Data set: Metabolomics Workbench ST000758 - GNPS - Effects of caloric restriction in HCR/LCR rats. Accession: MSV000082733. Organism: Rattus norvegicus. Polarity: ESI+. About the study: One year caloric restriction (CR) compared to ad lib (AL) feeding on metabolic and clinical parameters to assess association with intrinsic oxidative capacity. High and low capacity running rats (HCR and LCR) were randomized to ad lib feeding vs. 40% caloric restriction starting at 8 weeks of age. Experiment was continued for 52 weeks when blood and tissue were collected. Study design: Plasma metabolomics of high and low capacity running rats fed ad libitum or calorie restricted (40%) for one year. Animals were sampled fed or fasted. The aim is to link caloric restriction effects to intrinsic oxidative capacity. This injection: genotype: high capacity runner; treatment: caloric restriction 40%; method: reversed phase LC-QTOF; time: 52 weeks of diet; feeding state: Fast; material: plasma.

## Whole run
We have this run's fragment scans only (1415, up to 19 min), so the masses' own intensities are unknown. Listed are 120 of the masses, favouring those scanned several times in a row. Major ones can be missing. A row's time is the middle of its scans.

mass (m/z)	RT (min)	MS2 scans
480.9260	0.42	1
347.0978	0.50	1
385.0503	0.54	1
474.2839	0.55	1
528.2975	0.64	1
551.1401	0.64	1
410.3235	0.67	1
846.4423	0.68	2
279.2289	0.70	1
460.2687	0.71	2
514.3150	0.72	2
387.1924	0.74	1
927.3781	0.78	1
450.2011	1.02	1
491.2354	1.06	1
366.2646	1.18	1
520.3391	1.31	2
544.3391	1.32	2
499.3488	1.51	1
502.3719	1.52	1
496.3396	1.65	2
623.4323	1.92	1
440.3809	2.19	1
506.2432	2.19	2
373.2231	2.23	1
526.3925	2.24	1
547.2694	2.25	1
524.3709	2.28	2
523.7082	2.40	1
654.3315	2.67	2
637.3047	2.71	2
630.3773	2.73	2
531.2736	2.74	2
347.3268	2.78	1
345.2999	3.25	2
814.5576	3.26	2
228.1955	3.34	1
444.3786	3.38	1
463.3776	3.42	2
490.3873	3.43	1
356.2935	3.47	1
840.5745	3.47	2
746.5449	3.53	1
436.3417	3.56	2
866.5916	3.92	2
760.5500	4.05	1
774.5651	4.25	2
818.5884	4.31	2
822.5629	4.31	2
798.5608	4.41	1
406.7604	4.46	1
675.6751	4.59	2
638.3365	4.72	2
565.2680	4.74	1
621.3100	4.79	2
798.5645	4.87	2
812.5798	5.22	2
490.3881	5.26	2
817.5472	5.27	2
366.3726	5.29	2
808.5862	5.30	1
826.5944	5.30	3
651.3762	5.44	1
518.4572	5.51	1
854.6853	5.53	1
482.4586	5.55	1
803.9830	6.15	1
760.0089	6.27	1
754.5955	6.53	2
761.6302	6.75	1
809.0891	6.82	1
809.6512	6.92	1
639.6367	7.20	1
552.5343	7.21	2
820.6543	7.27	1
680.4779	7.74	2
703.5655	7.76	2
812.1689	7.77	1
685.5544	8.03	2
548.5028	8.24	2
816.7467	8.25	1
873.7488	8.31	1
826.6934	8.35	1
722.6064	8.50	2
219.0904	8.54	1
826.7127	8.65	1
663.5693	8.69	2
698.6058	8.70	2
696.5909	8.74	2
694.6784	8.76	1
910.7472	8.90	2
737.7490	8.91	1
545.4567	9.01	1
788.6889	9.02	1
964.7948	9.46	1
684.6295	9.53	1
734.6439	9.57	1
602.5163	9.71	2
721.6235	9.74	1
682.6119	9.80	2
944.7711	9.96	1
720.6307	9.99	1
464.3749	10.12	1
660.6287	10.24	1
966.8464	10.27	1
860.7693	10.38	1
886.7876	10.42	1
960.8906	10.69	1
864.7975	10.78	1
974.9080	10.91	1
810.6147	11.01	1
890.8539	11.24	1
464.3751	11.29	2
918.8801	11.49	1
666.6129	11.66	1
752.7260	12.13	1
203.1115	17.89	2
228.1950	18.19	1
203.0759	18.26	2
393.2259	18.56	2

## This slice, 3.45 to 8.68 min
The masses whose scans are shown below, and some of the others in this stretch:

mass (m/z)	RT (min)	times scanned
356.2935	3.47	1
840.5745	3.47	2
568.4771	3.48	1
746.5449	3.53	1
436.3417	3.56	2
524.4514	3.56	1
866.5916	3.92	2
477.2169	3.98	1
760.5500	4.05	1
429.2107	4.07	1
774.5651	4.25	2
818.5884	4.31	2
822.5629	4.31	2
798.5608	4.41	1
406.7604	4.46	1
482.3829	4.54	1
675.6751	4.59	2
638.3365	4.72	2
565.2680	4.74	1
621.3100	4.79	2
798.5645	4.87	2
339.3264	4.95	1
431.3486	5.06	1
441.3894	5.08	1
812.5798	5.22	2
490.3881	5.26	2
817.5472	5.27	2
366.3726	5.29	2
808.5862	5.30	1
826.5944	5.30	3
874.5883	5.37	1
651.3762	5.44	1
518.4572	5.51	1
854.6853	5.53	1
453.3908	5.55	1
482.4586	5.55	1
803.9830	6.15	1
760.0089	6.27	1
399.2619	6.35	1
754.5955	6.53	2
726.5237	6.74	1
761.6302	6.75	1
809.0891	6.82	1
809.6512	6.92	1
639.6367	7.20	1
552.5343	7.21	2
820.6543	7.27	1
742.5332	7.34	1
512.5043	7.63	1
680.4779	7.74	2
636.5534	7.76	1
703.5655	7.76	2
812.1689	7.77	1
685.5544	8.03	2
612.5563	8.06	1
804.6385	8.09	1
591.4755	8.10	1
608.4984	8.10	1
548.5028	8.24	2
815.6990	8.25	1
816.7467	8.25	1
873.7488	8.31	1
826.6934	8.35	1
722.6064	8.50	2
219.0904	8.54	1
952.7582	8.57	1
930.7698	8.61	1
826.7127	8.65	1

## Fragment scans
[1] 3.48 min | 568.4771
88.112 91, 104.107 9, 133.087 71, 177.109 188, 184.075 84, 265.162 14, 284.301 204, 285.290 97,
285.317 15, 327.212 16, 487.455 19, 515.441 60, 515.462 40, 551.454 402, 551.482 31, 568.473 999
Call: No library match. Formula: undetermined. Mass differences fit NH3 to 551.454. Fragments with one fitting formula: 88.112 C5H14N+.

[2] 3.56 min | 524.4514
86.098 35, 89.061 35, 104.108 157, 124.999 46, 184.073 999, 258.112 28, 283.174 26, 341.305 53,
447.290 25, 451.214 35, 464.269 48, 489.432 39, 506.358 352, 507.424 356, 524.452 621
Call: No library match. Formula: undetermined. Mass differences fit NH3 to 507.424. Fragments with one fitting formula: 104.108 C5H14NO+.

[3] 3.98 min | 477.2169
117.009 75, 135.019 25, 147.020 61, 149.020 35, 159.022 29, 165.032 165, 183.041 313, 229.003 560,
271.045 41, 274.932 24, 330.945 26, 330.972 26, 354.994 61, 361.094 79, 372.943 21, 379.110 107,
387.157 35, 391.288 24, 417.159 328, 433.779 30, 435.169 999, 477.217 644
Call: Best ion formula, uncertain: C22H39O7P2+. Estimated probability 0.74.
Peak formulas, by exact mass: m/z 477.217 C22H39O7P2+ (precursor); m/z 435.169 C19H33O7P2+; m/z 417.159 C19H31O6P2+; m/z 379.110 C15H25O7P2+; m/z 229.003 C5H11O6P2+; m/z 165.032 C5H10O4P+; m/z 147.020 C5H8O3P+

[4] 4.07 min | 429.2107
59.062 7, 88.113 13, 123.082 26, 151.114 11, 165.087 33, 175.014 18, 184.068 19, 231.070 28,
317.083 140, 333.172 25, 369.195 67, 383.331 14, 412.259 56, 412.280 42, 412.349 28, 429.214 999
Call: Composition C20H38NaO4S2+; not identified further. Another ion of the same compound would help confirm this.

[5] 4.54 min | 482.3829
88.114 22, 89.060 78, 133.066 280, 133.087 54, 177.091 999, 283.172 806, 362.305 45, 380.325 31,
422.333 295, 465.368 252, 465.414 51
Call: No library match. Formula: undetermined. Fragments with one fitting formula: 133.087 C6H13O3+, 89.060 C4H9O2+.

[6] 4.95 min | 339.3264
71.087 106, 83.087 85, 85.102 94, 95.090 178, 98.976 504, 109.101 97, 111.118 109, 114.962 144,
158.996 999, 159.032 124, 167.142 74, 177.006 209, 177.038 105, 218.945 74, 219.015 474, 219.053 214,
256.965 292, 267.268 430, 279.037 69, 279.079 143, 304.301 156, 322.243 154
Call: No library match. Formula: undetermined. Fragments with one fitting formula: 111.118 C8H15+, 109.101 C8H13+, 85.102 C6H13+, 83.087 C6H11+.

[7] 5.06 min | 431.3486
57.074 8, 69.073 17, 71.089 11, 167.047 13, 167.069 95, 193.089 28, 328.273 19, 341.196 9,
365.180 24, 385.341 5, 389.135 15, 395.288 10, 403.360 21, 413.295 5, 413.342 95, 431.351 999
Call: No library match. Tentative formulas, best first: C28H47O3+ 0.62. Assuming C28H47O3+: fragment formulas: 413.342 C28H45O2+, 403.360 C27H47O2+, 167.069 C9H11O3+.

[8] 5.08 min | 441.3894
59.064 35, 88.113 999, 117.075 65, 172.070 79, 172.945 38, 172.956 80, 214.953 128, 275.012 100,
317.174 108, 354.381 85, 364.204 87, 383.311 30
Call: Best ion formula, uncertain: C22H53N2O6+. Another ion of the same compound would help confirm this. Estimated probability 0.65.
Peak formulas, by exact mass: m/z 88.113 C5H14N+

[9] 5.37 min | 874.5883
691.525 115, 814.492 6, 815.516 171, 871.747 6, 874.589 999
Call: Probably PC 40:5;O, C48H86NO9P, as [M+Na]+. Estimated probability 0.81.
Peak formulas, by exact mass: m/z 874.589 C48H86NNaO9P+ (precursor); m/z 815.516 C45H77NaO9P+

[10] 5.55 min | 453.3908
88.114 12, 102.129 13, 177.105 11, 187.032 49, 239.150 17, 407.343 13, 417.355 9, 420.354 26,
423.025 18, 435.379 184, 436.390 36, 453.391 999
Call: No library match. Formula: undetermined. Mass differences fit H2O to 435.379. Fragments with one fitting formula: 102.129 C6H16N+.

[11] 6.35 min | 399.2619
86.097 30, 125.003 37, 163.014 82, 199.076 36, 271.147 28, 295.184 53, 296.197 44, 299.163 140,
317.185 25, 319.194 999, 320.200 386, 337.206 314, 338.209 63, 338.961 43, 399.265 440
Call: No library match. Tentative formulas, best first: C24H35N2O3+ 0.22.

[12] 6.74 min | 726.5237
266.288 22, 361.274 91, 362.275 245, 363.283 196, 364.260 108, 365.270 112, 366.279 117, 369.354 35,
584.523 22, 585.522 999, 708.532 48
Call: Best ion formula, uncertain: C41H75NO7P+. What was isolated is the M+2 isotope of that ion. Estimated probability 0.73.

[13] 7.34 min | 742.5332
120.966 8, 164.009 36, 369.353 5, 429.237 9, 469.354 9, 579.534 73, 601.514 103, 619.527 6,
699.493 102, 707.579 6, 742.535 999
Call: A weak lead: PE 34:0, C39H78NO8P, [M+Na]+. Estimated probability 0.66.
Peak formulas, by exact mass: m/z 742.535 C39H78NNaO8P+ (precursor); m/z 699.493 C37H73NaO8P+; m/z 619.527 C37H72NaO5+; m/z 601.514 C37H70NaO4+; m/z 429.237 C20H39NaO6P+; m/z 369.353 C27H45+; m/z 164.009 C2H8NNaO4P+

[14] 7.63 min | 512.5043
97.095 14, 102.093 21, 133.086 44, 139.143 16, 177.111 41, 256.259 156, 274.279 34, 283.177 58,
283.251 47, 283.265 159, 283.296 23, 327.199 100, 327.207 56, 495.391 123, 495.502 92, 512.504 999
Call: Best ion formula, uncertain: C32H66NO3+.

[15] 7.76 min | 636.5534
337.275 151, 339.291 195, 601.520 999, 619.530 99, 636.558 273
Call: Likely formula C39H70O5 ([M+NH4]+, ion C39H74NO5+). Estimated probability 0.99.
Peak formulas, by exact mass: m/z 636.558 C39H74NO5+ (precursor); m/z 619.530 C39H71O5+; m/z 601.520 C39H69O4+; m/z 339.291 C21H39O3+; m/z 337.275 C21H37O3+

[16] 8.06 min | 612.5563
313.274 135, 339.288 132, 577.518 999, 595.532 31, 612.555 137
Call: Likely formula C37H70O5 ([M+NH4]+, ion C37H74NO5+). Estimated probability 0.90.
Peak formulas, by exact mass: m/z 612.555 C37H74NO5+ (precursor); m/z 577.518 C37H69O4+; m/z 339.288 C21H39O3+; m/z 313.274 C19H37O3+

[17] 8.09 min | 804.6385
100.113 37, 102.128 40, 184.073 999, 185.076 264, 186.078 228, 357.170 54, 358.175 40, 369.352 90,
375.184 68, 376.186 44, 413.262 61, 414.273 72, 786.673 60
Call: Probably PC 37:0, C45H90NO8P, as [M+H]+. Estimated probability 0.89.
Peak formulas, by exact mass: m/z 376.186 C17H31NO6P+; m/z 369.352 C27H45+; m/z 184.073 C5H15NO4P+

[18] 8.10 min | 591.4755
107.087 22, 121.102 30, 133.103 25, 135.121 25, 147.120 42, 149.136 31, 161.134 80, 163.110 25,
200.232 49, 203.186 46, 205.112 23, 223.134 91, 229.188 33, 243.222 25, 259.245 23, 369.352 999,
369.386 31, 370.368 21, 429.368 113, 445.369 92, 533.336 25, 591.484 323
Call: Composition C40H63O3+; not identified further. Another ion of the same compound would help confirm this. Estimated probability 0.96.
Peak formulas, by exact mass: m/z 591.484 C40H63O3+ (precursor); m/z 445.369 C29H49O3+; m/z 369.352 C27H45+; m/z 223.134 C13H19O3+; m/z 161.134 C12H17+

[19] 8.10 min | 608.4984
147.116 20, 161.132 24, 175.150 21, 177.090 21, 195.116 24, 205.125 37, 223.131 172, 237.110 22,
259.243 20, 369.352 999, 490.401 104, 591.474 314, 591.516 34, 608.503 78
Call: [M+NH4]+ of C40H62O3; a weak lead is Cc1ccc(OCCCCCC(=O)OC2CCC3(C)C(=CCC4C3CCC3(C)C(C(C)CCCC(C)C)CCC43)C2)cc1 or something close to it. Estimated probability 0.51. Likely class: Steroids and steroid derivatives.
Peak formulas, by exact mass: m/z 608.503 C40H66NO3+ (precursor); m/z 591.474 C40H63O3+; m/z 490.401 C34H52NO+; m/z 369.352 C27H45+

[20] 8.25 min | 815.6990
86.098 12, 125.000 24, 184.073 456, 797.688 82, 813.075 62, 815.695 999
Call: SM 42:1;O2, C47H95N2O6P, [M+H]+; sphingomyelin by its class-specific fragments.
Peak formulas, by exact mass: m/z 815.695 C47H96N2O6P+ (precursor); m/z 797.688 C47H94N2O5P+; m/z 184.073 C5H15NO4P+; m/z 125.000 C2H6O4P+

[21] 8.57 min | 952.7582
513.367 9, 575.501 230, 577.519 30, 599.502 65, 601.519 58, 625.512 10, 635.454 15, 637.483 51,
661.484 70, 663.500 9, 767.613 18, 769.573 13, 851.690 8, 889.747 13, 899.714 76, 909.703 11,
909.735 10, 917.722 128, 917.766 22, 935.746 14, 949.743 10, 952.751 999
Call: Composition C57H103NNaO8+; not identified further. Another ion of the same compound would help confirm this. Estimated probability 0.91.
Peak formulas, by exact mass: m/z 952.751 C57H103NNaO8+ (precursor); m/z 767.613 C47H84NaO6+; m/z 637.483 C39H66NaO5+

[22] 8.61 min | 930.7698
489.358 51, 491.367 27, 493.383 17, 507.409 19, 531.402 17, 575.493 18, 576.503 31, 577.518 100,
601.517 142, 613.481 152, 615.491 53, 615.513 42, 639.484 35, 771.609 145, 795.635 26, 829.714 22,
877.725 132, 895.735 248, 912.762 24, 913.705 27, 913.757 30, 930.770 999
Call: Composition C57H104NO8+; not identified further. Estimated probability 0.94.
Peak formulas, by exact mass: m/z 930.770 C57H104NO8+ (precursor); m/z 912.762 C57H102NO7+; m/z 895.735 C57H99O7+; m/z 877.725 C57H97O6+; m/z 771.609 C48H83O7+; m/z 639.484 C37H67O8+; m/z 615.491 C38H65NO5+•; m/z 613.481 C39H65O5+; m/z 601.517 C39H69O4+; m/z 577.518 C37H69O4+; m/z 576.503 C36H66NO4+; m/z 531.402 C33H55O5+; m/z 493.383 C37H49+; m/z 491.367 C37H47+; m/z 489.358 C30H49O5+

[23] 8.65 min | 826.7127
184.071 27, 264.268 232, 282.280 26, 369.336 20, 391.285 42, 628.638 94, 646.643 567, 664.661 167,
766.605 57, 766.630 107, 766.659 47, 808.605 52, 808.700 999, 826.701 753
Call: Likely formula C49H95NO8 ([M+H]+, ion C49H96NO8+). Estimated probability 0.98.
Peak formulas, by exact mass: m/z 808.700 C49H94NO7+; m/z 766.659 C46H88NO7+; m/z 766.630 C46H86O8+•; m/z 664.661 C43H86NO3+; m/z 646.643 C47H82+•; m/z 628.638 C43H82NO+; m/z 391.285 C24H39O4+; m/z 264.268 C18H34N+

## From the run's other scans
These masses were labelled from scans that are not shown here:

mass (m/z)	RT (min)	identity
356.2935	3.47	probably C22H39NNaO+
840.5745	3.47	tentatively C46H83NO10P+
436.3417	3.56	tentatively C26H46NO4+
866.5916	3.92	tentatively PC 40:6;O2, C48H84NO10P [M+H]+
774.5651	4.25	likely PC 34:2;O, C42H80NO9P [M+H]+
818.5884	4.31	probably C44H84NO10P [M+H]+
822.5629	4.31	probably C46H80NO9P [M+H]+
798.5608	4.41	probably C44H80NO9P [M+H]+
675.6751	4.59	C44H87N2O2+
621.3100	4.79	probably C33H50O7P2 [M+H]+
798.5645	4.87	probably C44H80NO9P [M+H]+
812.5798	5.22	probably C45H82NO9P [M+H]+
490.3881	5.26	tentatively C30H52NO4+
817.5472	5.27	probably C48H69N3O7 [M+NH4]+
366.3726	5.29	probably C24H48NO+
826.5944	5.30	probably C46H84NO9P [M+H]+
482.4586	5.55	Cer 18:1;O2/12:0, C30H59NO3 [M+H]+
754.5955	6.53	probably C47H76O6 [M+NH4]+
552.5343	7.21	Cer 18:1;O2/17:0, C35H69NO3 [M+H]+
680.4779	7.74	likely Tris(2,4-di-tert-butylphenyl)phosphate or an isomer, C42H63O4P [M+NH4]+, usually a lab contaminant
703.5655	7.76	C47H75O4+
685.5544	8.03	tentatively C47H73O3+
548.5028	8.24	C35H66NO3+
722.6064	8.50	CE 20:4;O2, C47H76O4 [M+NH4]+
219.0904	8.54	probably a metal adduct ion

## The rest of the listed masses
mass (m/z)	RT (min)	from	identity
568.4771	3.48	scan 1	unknown
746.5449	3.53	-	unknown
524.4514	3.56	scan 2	unknown
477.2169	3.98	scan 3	tentatively C22H39O7P2+
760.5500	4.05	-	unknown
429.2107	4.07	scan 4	probably C20H38NaO4S2+
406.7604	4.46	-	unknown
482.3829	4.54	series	probably an ethoxylated polymer, one of a series 44.026 Da apart in neutral mass
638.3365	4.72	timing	probably [M+NH4]+ of the molecule that gives 621.3100 (C33H50O7P2)
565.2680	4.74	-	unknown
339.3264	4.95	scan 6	unknown
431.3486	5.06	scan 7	unknown
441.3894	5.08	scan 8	tentatively C22H53N2O6+
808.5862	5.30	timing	probably [M+H-H2O]+ of the molecule that gives 826.5944 (C46H84NO9P)
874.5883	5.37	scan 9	likely PC 40:5;O, C48H86NO9P [M+Na]+
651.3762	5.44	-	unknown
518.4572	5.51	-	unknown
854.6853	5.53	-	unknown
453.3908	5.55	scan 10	unknown
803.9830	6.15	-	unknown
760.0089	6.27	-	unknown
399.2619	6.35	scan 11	unknown
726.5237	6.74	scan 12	perhaps an isotope peak of C41H75NO7P+
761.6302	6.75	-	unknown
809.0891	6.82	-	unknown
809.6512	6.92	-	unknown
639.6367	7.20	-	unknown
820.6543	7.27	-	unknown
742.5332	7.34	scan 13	tentatively PE 34:0, C39H78NO8P [M+Na]+
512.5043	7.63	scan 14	tentatively C32H66NO3+
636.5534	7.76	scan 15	probably C39H70O5 [M+NH4]+
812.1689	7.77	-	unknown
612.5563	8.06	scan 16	probably C37H70O5 [M+NH4]+
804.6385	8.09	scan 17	likely PC 37:0, C45H90NO8P [M+H]+
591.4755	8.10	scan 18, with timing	probably [M+H]+ of the molecule that gives 608.4984 (C40H62O3)
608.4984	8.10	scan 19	tentatively Cc1ccc(OCCCCCC(=O)OC2CCC3(C)C(=CCC4C3CCC3(C)C(C(C)CCCC(C)C)CCC43)C2)cc1 or an isomer, C40H62O3 [M+NH4]+
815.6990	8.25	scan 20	SM 42:1;O2, C47H95N2O6P [M+H]+
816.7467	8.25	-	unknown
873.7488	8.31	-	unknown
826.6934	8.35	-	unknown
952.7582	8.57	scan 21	probably C57H103NNaO8+
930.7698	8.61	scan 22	C57H104NO8+
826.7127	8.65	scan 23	probably C49H95NO8 [M+H]+

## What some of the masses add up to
- At 4.79 min, 2 masses probably come from one molecule, C33H50O7P2: 621.3100 [M+H]+ and 638.3365 [M+NH4]+.
- At 5.30 min, 2 masses probably come from one molecule, C46H84NO9P: 826.5944 [M+H]+ and 808.5862 [M+H-H2O]+.
- At 8.10 min, 2 masses probably come from one molecule, tentatively Cc1ccc(OCCCCCC(=O)OC2CCC3(C)C(=CCC4C3CCC3(C)C(C(C)CCCC(C)C)CCC43)C2)cc1 or an isomer (C40H62O3): 608.4984 [M+NH4]+ and 591.4755 [M+H]+.